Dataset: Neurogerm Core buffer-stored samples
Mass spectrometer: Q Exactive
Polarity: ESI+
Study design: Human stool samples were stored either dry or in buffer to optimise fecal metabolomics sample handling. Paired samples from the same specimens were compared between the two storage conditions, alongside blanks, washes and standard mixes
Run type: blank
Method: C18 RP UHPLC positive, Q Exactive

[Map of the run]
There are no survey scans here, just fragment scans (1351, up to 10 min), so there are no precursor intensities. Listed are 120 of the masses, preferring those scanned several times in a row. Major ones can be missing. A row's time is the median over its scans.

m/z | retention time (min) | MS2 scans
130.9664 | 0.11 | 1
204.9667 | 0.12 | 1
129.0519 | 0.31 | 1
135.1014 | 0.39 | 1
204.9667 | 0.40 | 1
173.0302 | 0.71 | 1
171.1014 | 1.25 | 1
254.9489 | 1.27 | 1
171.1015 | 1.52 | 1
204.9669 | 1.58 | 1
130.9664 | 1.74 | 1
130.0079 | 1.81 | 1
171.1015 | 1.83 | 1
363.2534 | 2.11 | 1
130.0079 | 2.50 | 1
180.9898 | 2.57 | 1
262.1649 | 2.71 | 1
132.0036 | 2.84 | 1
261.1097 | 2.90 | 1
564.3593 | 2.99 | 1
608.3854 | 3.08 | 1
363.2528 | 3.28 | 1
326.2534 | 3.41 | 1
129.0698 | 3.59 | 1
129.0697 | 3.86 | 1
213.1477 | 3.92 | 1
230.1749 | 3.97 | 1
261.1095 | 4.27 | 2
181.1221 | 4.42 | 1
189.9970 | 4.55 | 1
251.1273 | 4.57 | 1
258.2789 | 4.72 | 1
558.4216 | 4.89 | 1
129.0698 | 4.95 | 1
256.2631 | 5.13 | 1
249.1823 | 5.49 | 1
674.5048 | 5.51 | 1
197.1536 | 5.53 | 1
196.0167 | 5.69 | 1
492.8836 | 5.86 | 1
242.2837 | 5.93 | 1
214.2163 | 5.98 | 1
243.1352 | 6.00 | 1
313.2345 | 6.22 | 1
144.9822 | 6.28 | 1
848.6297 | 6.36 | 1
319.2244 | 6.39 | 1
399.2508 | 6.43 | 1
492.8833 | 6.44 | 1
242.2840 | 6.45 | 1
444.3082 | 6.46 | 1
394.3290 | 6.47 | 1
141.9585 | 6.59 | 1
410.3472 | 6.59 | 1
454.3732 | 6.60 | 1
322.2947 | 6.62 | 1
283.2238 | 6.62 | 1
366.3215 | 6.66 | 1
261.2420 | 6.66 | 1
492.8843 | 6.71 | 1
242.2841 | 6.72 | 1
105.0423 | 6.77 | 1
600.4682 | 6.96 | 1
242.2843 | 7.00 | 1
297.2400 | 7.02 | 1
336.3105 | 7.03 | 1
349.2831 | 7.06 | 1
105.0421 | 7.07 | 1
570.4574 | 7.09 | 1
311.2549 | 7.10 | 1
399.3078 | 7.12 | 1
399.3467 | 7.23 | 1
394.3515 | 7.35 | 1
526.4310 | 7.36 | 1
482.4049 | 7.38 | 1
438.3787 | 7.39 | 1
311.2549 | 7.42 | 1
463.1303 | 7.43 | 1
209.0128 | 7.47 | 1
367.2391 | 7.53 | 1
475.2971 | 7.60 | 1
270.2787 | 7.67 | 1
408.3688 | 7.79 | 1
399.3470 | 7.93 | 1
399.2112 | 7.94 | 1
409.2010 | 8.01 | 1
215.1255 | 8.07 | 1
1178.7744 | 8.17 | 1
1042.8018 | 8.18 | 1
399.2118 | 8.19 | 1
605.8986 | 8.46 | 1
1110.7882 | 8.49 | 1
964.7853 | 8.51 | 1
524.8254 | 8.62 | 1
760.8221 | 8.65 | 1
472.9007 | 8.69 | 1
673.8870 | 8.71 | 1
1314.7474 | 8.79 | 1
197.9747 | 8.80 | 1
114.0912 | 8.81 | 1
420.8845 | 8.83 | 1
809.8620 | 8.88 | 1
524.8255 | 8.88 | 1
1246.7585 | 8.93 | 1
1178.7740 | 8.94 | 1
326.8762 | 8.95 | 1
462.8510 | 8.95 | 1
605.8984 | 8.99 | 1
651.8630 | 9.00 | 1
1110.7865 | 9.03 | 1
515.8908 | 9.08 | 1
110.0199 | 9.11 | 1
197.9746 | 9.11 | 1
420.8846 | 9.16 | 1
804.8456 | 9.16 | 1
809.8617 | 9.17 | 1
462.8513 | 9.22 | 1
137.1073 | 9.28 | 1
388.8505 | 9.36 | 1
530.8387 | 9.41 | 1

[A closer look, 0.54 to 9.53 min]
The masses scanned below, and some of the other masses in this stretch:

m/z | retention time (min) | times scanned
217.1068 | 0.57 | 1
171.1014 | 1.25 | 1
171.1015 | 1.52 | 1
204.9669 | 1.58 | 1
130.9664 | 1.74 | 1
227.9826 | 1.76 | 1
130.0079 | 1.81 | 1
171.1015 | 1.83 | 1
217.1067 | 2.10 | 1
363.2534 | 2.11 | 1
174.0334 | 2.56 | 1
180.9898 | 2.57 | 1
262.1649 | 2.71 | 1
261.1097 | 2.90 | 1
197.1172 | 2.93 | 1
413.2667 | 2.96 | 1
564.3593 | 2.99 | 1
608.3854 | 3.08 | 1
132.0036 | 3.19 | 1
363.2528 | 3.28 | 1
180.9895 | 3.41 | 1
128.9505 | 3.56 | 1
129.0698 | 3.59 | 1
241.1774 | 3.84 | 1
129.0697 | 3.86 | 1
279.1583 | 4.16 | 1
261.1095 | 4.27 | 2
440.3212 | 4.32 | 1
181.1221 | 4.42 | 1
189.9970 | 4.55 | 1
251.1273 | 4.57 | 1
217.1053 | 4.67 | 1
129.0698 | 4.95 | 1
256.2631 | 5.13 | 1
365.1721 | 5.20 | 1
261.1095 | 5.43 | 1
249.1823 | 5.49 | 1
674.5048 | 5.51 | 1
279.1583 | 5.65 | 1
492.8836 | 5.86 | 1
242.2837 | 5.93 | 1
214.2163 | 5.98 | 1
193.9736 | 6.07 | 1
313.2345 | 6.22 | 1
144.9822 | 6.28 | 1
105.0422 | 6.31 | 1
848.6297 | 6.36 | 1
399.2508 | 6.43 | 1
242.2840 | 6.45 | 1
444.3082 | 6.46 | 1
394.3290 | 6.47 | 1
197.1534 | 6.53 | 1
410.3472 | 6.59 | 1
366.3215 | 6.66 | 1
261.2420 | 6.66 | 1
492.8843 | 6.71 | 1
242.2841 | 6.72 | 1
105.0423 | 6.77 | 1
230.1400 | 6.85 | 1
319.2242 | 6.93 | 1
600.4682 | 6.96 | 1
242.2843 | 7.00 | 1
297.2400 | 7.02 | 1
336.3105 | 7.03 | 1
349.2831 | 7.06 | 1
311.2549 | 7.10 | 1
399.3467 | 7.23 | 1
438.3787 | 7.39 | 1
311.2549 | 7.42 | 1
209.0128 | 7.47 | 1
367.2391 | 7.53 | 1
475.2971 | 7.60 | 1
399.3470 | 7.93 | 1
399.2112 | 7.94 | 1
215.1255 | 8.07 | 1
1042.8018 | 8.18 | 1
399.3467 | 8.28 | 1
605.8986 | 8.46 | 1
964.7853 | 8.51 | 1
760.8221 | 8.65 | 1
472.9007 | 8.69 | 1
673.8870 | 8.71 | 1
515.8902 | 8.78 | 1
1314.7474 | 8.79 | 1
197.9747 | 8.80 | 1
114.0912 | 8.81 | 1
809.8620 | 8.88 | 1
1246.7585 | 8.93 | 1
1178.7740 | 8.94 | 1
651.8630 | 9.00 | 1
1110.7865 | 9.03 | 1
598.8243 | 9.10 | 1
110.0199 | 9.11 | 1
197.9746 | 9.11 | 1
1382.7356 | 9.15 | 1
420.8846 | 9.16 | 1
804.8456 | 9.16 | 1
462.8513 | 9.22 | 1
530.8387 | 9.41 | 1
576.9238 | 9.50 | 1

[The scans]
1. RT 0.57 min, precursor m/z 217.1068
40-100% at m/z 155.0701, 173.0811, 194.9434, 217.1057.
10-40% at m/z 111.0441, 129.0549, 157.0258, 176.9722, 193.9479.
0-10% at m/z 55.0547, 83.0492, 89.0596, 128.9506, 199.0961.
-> Best ion formula, uncertain: C10H17O5+. This scan alone may not settle the call. Estimated probability 0.85.
Assigned peaks: m/z 55.0547 C4H7+ | m/z 83.0492 C5H7O+ | m/z 89.0596 C4H9O2+ | m/z 111.0441 C6H7O2+ | m/z 129.0549 C6H9O3+ | m/z 155.0701 C8H11O3+ | m/z 173.0811 C8H13O4+ | m/z 199.0961 C10H15O4+ | m/z 217.1057 C10H17O5+ (precursor)

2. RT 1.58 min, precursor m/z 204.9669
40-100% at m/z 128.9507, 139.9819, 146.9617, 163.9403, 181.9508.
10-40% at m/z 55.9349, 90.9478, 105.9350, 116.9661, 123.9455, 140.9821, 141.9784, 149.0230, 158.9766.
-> Reads as inorganic or metal-containing ion. Estimated probability 0.80.

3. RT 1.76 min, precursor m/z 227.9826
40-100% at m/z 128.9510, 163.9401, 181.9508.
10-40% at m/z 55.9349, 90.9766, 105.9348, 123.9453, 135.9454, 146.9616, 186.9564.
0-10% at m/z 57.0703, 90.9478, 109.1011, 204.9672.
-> Reads as inorganic or metal-containing ion. Estimated probability 0.80.

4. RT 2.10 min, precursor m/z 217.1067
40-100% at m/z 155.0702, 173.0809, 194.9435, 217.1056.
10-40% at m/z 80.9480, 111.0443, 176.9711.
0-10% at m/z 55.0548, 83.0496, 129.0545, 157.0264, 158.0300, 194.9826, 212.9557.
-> Composition C10H17O5+; not identified further. This scan alone may not settle the call. Estimated probability 0.97.
Assigned peaks: m/z 55.0548 C4H7+ | m/z 83.0496 C5H7O+ | m/z 111.0443 C6H7O2+ | m/z 129.0545 C6H9O3+ | m/z 155.0702 C8H11O3+ | m/z 173.0809 C8H13O4+ | m/z 217.1056 C10H17O5+ (precursor)

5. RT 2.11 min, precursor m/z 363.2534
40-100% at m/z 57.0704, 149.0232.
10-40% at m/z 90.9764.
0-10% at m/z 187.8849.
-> Likely formula C22H34O4 ([M+H]+, ion C22H35O4+). Estimated probability 0.72. Class: Benzene and substituted derivatives.
Ranked candidates for C22H34O4 [M+H]+: 23% Diisoheptyl phthalate, CC(C)CCCCOC(=O)c1ccccc1C(=O)OCCCCC(C)C | 18% Diheptyl phthalate, CCCCCCCOC(=O)c1ccccc1C(=O)OCCCCCCC | 59% not listed
Assigned peaks: m/z 57.0704 C4H9+ | m/z 149.0232 C8H5O3+

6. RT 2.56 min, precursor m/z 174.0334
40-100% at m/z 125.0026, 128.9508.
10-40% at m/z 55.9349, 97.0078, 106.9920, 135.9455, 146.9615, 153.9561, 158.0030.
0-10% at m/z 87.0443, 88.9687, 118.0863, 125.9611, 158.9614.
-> No confident formula. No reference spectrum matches.

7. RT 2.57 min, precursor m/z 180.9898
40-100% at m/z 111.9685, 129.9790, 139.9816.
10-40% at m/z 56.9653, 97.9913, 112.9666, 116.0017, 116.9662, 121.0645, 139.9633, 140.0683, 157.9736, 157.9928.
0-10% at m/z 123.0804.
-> Reads as inorganic or metal-containing ion. This scan alone may not settle the call. Estimated probability 0.78.

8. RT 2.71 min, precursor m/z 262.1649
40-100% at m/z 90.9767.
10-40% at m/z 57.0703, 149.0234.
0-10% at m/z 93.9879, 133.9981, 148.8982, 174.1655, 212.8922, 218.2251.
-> Composition C12H24NO5+; not identified further. This scan alone may not settle the call. Some main peaks are unassigned, so the spectrum may be mixed.

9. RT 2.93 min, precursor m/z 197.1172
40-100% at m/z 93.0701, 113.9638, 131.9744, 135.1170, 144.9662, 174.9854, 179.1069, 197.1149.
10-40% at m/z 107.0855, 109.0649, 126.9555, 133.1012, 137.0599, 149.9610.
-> Losses from the precursor: H2O to 179.1069, CH2O2 + H2O to 133.1012. No confident formula. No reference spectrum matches.

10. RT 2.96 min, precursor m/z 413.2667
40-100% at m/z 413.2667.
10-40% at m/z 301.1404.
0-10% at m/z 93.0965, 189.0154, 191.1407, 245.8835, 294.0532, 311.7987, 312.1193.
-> [M+Na]+ of C24H38O4; a weak lead is Dioctyl Phthalate, CCCCCCCCOC(=O)c1ccccc1C(=O)OCCCCCCCC or something close to it. Estimated probability 0.61. Class: Benzene and substituted derivatives.
Assigned peaks: m/z 189.0154 C8H6NaO4+ | m/z 191.1407 C11H20NaO+ | m/z 301.1404 C16H22NaO4+ | m/z 413.2667 C24H38NaO4+ (precursor)

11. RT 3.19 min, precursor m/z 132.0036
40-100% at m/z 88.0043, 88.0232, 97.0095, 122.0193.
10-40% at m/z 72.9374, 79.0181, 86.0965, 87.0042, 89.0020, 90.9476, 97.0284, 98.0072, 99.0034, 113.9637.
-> No confident formula. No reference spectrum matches.

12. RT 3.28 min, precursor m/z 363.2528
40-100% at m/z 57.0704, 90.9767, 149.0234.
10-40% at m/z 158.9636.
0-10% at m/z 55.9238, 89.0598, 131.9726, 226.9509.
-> [M+H]+ of C22H34O4; a weak lead is Diheptyl phthalate, CCCCCCCOC(=O)c1ccccc1C(=O)OCCCCCCC or something close to it. Estimated probability 0.62. Class: Benzene and substituted derivatives.
Assigned peaks: m/z 57.0704 C4H9+ | m/z 149.0234 C8H5O3+

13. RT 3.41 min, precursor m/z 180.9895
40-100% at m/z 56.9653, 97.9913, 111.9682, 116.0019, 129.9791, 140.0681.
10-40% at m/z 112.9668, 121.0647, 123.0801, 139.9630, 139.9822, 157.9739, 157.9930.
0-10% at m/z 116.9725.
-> No confident formula. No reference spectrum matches.

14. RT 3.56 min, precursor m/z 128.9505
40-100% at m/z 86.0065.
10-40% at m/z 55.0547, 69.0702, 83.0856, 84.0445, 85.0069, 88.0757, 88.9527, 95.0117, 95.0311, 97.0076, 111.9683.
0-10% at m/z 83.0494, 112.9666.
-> No confident formula. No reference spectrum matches.

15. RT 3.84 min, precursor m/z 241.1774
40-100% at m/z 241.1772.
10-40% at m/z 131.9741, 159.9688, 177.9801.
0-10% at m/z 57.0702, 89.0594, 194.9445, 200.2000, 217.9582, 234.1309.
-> No confident formula. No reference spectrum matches.

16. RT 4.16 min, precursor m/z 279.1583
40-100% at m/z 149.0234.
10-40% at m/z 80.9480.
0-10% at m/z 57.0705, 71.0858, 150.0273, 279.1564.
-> Likely formula C16H22O4 ([M+H]+, ion C16H23O4+). Estimated probability 0.99. Class: Benzene and substituted derivatives.
Assigned peaks: m/z 57.0705 C4H9+ | m/z 149.0234 C8H5O3+ | m/z 279.1564 C16H23O4+ (precursor)

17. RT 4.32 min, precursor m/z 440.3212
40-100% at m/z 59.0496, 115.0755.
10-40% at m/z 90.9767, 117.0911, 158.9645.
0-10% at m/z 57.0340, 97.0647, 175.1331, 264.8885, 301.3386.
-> Likely formula C21H42O8 ([M+NH4]+, ion C21H46NO8+). Estimated probability 0.78.
Assigned peaks: m/z 57.0340 C3H5O+ | m/z 59.0496 C3H7O+ | m/z 97.0647 C6H9O+ | m/z 115.0755 C6H11O2+ | m/z 117.0911 C6H13O2+ | m/z 175.1331 C9H19O3+

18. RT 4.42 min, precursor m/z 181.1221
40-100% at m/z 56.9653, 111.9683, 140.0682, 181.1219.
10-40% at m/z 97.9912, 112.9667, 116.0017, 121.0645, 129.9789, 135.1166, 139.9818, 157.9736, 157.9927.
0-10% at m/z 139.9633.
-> Best ion formula, uncertain: C11H17O2+. This spectrum alone may not be enough to confirm it. Some main peaks are unassigned, so the spectrum may be mixed.

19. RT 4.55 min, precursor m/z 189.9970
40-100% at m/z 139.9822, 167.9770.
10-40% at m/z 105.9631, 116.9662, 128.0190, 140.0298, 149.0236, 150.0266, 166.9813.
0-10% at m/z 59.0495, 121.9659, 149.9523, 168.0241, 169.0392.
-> Reads as inorganic or metal-containing ion. Estimated probability 0.80.

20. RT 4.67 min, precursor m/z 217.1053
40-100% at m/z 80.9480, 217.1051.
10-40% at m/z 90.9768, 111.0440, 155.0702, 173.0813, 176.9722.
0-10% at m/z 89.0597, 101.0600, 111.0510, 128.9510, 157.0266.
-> Best ion formula, uncertain: C9H14N4NaO+. This spectrum alone may not be enough to confirm it.

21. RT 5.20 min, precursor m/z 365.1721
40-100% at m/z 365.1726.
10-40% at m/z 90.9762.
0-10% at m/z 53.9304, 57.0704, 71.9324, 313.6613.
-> Best ion formula, uncertain: C18H30KO5+. Another ion of the same compound would help confirm this.

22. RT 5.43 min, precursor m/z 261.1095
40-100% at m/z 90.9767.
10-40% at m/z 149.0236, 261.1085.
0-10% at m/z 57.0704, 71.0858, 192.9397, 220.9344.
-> Reads as inorganic or metal-containing ion. Estimated probability 0.80.

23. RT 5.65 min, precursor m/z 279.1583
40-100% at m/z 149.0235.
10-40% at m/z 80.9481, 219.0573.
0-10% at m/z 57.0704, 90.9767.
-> Likely formula C16H22O4 ([M+H]+, ion C16H23O4+). Estimated probability 0.94. Class: Benzene and substituted derivatives.
Assigned peaks: m/z 57.0704 C4H9+ | m/z 149.0235 C8H5O3+

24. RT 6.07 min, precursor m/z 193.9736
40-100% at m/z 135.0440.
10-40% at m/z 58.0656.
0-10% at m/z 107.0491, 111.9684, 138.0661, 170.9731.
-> No confident formula. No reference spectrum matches.

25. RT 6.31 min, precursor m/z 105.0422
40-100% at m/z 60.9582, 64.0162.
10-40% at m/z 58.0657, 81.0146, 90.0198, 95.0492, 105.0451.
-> No confident formula. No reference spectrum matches.

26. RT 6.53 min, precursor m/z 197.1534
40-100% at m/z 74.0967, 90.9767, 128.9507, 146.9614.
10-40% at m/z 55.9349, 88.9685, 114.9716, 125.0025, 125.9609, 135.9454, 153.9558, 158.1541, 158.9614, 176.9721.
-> Best ion formula, uncertain: C12H21O2+. This spectrum alone may not be enough to confirm it. Some main peaks are unassigned, so the spectrum may be mixed.

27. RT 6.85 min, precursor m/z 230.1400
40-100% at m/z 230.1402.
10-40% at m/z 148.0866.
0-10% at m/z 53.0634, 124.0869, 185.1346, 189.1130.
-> Likely formula C12H15N5 ([M+H]+, ion C12H16N5+). Estimated probability 0.77.
Assigned peaks: m/z 124.0869 C6H10N3+ | m/z 148.0866 C8H10N3+ | m/z 189.1130 C10H13N4+ | m/z 230.1402 C12H16N5+ (precursor)

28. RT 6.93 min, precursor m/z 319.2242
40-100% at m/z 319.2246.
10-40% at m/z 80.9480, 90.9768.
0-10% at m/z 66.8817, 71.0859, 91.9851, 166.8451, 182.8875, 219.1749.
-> Best ion formula, uncertain: C18H32NaO3+. Another ion of the same compound would help confirm this.

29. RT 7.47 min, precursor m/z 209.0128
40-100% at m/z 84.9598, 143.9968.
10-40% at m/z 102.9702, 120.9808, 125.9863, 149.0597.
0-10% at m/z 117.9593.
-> Reads as inorganic or metal-containing ion. Estimated probability 0.80.

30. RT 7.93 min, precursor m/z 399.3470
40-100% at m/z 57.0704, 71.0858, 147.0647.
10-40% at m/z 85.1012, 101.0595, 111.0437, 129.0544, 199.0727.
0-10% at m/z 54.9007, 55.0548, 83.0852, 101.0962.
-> Likely formula C24H46O4 ([M+H]+, ion C24H47O4+). Estimated probability 0.97. Class: Fatty Acyls.
Ranked candidates for C24H46O4 [M+H]+: 16% bis(7-methyloctyl) hexanedioate, CC(C)CCCCCCOC(=O)CCCCC(=O)OCCCCCCC(C)C | 3% dinonyl hexanedioate, CCCCCCCCCOC(=O)CCCCC(=O)OCCCCCCCCC | 81% not listed
Assigned peaks: m/z 55.0548 C4H7+ | m/z 57.0704 C4H9+ | m/z 71.0858 C5H11+ | m/z 83.0852 C6H11+ | m/z 85.1012 C6H13+ | m/z 101.0595 C5H9O2+ | m/z 101.0962 C6H13O+ | m/z 111.0437 C6H7O2+ | m/z 129.0544 C6H9O3+ | m/z 147.0647 C6H11O4+

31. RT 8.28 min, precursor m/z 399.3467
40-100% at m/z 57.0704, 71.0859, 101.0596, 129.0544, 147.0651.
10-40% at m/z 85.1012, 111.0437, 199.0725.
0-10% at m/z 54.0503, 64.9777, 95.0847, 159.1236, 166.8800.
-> Likely formula C24H46O4 ([M+H]+, ion C24H47O4+). Estimated probability 0.97. Class: Fatty Acyls.
Ranked candidates for C24H46O4 [M+H]+: 16% bis(7-methyloctyl) hexanedioate, CC(C)CCCCCCOC(=O)CCCCC(=O)OCCCCCCC(C)C | 3% dinonyl hexanedioate, CCCCCCCCCOC(=O)CCCCC(=O)OCCCCCCCCC | 81% not listed
Assigned peaks: m/z 57.0704 C4H9+ | m/z 71.0859 C5H11+ | m/z 85.1012 C6H13+ | m/z 95.0847 C7H11+ | m/z 101.0596 C5H9O2+ | m/z 111.0437 C6H7O2+ | m/z 129.0544 C6H9O3+ | m/z 147.0651 C6H11O4+

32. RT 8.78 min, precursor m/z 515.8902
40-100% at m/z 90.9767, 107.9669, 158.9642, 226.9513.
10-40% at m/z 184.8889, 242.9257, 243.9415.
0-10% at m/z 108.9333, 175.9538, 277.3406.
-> Reads as inorganic or metal-containing ion. Estimated probability 0.80.

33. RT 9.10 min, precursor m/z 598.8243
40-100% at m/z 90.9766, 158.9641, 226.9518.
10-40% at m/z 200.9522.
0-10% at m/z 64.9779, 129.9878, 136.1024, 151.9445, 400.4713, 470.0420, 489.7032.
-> Reads as inorganic or metal-containing ion. This scan alone may not settle the call. Estimated probability 0.52.

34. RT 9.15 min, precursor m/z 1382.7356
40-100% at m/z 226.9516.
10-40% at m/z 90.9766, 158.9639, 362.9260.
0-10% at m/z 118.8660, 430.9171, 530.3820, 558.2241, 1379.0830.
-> Reads as salt cluster ion. Estimated probability 0.59.

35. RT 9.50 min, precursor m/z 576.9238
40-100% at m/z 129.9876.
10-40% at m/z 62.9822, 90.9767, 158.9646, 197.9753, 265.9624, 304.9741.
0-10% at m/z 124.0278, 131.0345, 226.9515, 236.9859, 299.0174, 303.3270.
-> Reads as inorganic or metal-containing ion. Estimated probability 0.80.

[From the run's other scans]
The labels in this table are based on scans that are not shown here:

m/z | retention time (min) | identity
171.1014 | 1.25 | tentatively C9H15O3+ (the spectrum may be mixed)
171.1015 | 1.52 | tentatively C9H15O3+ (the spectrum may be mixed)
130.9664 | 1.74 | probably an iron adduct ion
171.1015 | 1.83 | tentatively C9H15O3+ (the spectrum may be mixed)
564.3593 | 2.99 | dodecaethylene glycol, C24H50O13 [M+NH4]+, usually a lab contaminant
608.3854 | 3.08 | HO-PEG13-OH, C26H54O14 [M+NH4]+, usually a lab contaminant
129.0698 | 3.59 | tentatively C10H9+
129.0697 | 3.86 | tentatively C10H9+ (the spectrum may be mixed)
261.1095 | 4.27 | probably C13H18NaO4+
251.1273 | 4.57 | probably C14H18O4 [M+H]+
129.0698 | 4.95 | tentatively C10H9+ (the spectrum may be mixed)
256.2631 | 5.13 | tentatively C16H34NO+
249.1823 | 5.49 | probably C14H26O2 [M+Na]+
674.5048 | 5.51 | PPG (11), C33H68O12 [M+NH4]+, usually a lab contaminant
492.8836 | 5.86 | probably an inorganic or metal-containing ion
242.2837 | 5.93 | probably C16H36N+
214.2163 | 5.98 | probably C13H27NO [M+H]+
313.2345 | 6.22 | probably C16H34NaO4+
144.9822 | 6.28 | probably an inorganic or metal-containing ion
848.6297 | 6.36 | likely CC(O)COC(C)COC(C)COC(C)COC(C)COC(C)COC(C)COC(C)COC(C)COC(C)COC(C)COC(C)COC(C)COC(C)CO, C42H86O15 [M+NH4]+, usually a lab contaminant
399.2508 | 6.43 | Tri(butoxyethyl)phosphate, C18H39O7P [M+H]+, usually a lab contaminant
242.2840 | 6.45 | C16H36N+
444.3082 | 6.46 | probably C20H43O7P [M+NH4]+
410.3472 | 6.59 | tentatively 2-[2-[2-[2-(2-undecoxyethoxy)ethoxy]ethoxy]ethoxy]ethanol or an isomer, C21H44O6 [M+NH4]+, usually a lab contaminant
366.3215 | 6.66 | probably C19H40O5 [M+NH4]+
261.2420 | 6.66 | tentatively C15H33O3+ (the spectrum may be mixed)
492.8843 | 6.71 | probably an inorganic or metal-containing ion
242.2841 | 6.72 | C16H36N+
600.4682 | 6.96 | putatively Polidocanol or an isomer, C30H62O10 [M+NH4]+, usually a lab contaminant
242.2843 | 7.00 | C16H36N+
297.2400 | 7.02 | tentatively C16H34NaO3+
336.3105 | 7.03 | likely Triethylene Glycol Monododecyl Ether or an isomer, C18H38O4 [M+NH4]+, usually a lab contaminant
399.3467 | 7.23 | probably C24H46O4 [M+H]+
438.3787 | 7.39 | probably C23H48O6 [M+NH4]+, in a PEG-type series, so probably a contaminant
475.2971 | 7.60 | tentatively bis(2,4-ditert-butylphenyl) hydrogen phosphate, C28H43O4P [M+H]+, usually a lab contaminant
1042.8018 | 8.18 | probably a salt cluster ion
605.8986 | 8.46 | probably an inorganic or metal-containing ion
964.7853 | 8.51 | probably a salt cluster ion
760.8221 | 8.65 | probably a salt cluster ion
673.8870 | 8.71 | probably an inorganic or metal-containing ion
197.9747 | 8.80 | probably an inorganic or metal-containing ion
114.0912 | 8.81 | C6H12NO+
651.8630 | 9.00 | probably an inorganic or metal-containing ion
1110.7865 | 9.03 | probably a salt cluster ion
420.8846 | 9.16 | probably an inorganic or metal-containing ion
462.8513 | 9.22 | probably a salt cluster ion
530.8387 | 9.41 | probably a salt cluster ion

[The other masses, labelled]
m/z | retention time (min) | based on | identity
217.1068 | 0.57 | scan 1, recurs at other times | tentatively C10H17O5+ (perhaps background, or a peak's tail)
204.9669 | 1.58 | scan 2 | probably an inorganic or metal-containing ion
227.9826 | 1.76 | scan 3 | probably an inorganic or metal-containing ion
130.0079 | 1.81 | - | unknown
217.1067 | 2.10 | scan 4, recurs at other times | probably C10H17O5+ (perhaps background, or a peak's tail)
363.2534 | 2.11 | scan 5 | probably C22H34O4 [M+H]+
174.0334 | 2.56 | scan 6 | unknown
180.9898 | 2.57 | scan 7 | probably an inorganic or metal-containing ion
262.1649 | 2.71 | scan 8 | probably C12H24NO5+ (the spectrum may be mixed)
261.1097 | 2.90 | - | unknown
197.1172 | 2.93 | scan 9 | unknown
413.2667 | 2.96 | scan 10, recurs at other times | tentatively Dioctyl Phthalate or an isomer, C24H38O4 [M+Na]+, usually a lab contaminant (perhaps background, or a peak's tail)
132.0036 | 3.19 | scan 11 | unknown
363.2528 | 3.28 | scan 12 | tentatively Diheptyl phthalate or an isomer, C22H34O4 [M+H]+, usually a lab contaminant
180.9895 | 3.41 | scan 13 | unknown
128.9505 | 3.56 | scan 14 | unknown
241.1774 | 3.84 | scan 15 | unknown
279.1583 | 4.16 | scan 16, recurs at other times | probably C16H22O4 [M+H]+ (perhaps background, or a peak's tail)
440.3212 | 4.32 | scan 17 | probably C21H42O8 [M+NH4]+
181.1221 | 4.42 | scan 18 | tentatively C11H17O2+ (the spectrum may be mixed)
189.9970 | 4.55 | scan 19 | probably an inorganic or metal-containing ion
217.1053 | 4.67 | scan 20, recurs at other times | tentatively C9H14N4NaO+ (perhaps background, or a peak's tail)
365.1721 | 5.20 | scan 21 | tentatively C18H30KO5+
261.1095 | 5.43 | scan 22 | probably an inorganic or metal-containing ion
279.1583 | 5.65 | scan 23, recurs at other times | probably C16H22O4 [M+H]+ (perhaps background, or a peak's tail)
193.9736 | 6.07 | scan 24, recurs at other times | unknown (perhaps background, or a peak's tail)
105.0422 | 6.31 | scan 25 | unknown
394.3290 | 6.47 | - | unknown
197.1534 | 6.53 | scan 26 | tentatively C12H21O2+ (the spectrum may be mixed)
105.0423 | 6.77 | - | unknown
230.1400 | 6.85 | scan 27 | probably C12H15N5 [M+H]+
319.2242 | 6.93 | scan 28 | tentatively C18H32NaO3+
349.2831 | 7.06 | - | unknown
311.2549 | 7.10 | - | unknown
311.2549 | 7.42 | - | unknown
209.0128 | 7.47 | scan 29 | probably an inorganic or metal-containing ion
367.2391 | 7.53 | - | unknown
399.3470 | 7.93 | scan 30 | probably C24H46O4 [M+H]+
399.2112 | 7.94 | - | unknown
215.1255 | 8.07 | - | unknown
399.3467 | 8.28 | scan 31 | probably C24H46O4 [M+H]+
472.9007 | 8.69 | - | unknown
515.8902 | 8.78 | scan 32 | probably an inorganic or metal-containing ion
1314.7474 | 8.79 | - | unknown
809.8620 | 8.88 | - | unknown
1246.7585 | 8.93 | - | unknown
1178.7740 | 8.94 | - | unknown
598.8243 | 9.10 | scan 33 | probably an inorganic or metal-containing ion
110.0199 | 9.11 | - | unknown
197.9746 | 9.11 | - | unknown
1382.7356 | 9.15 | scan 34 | probably a salt cluster ion
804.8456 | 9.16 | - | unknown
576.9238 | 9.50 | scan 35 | probably an inorganic or metal-containing ion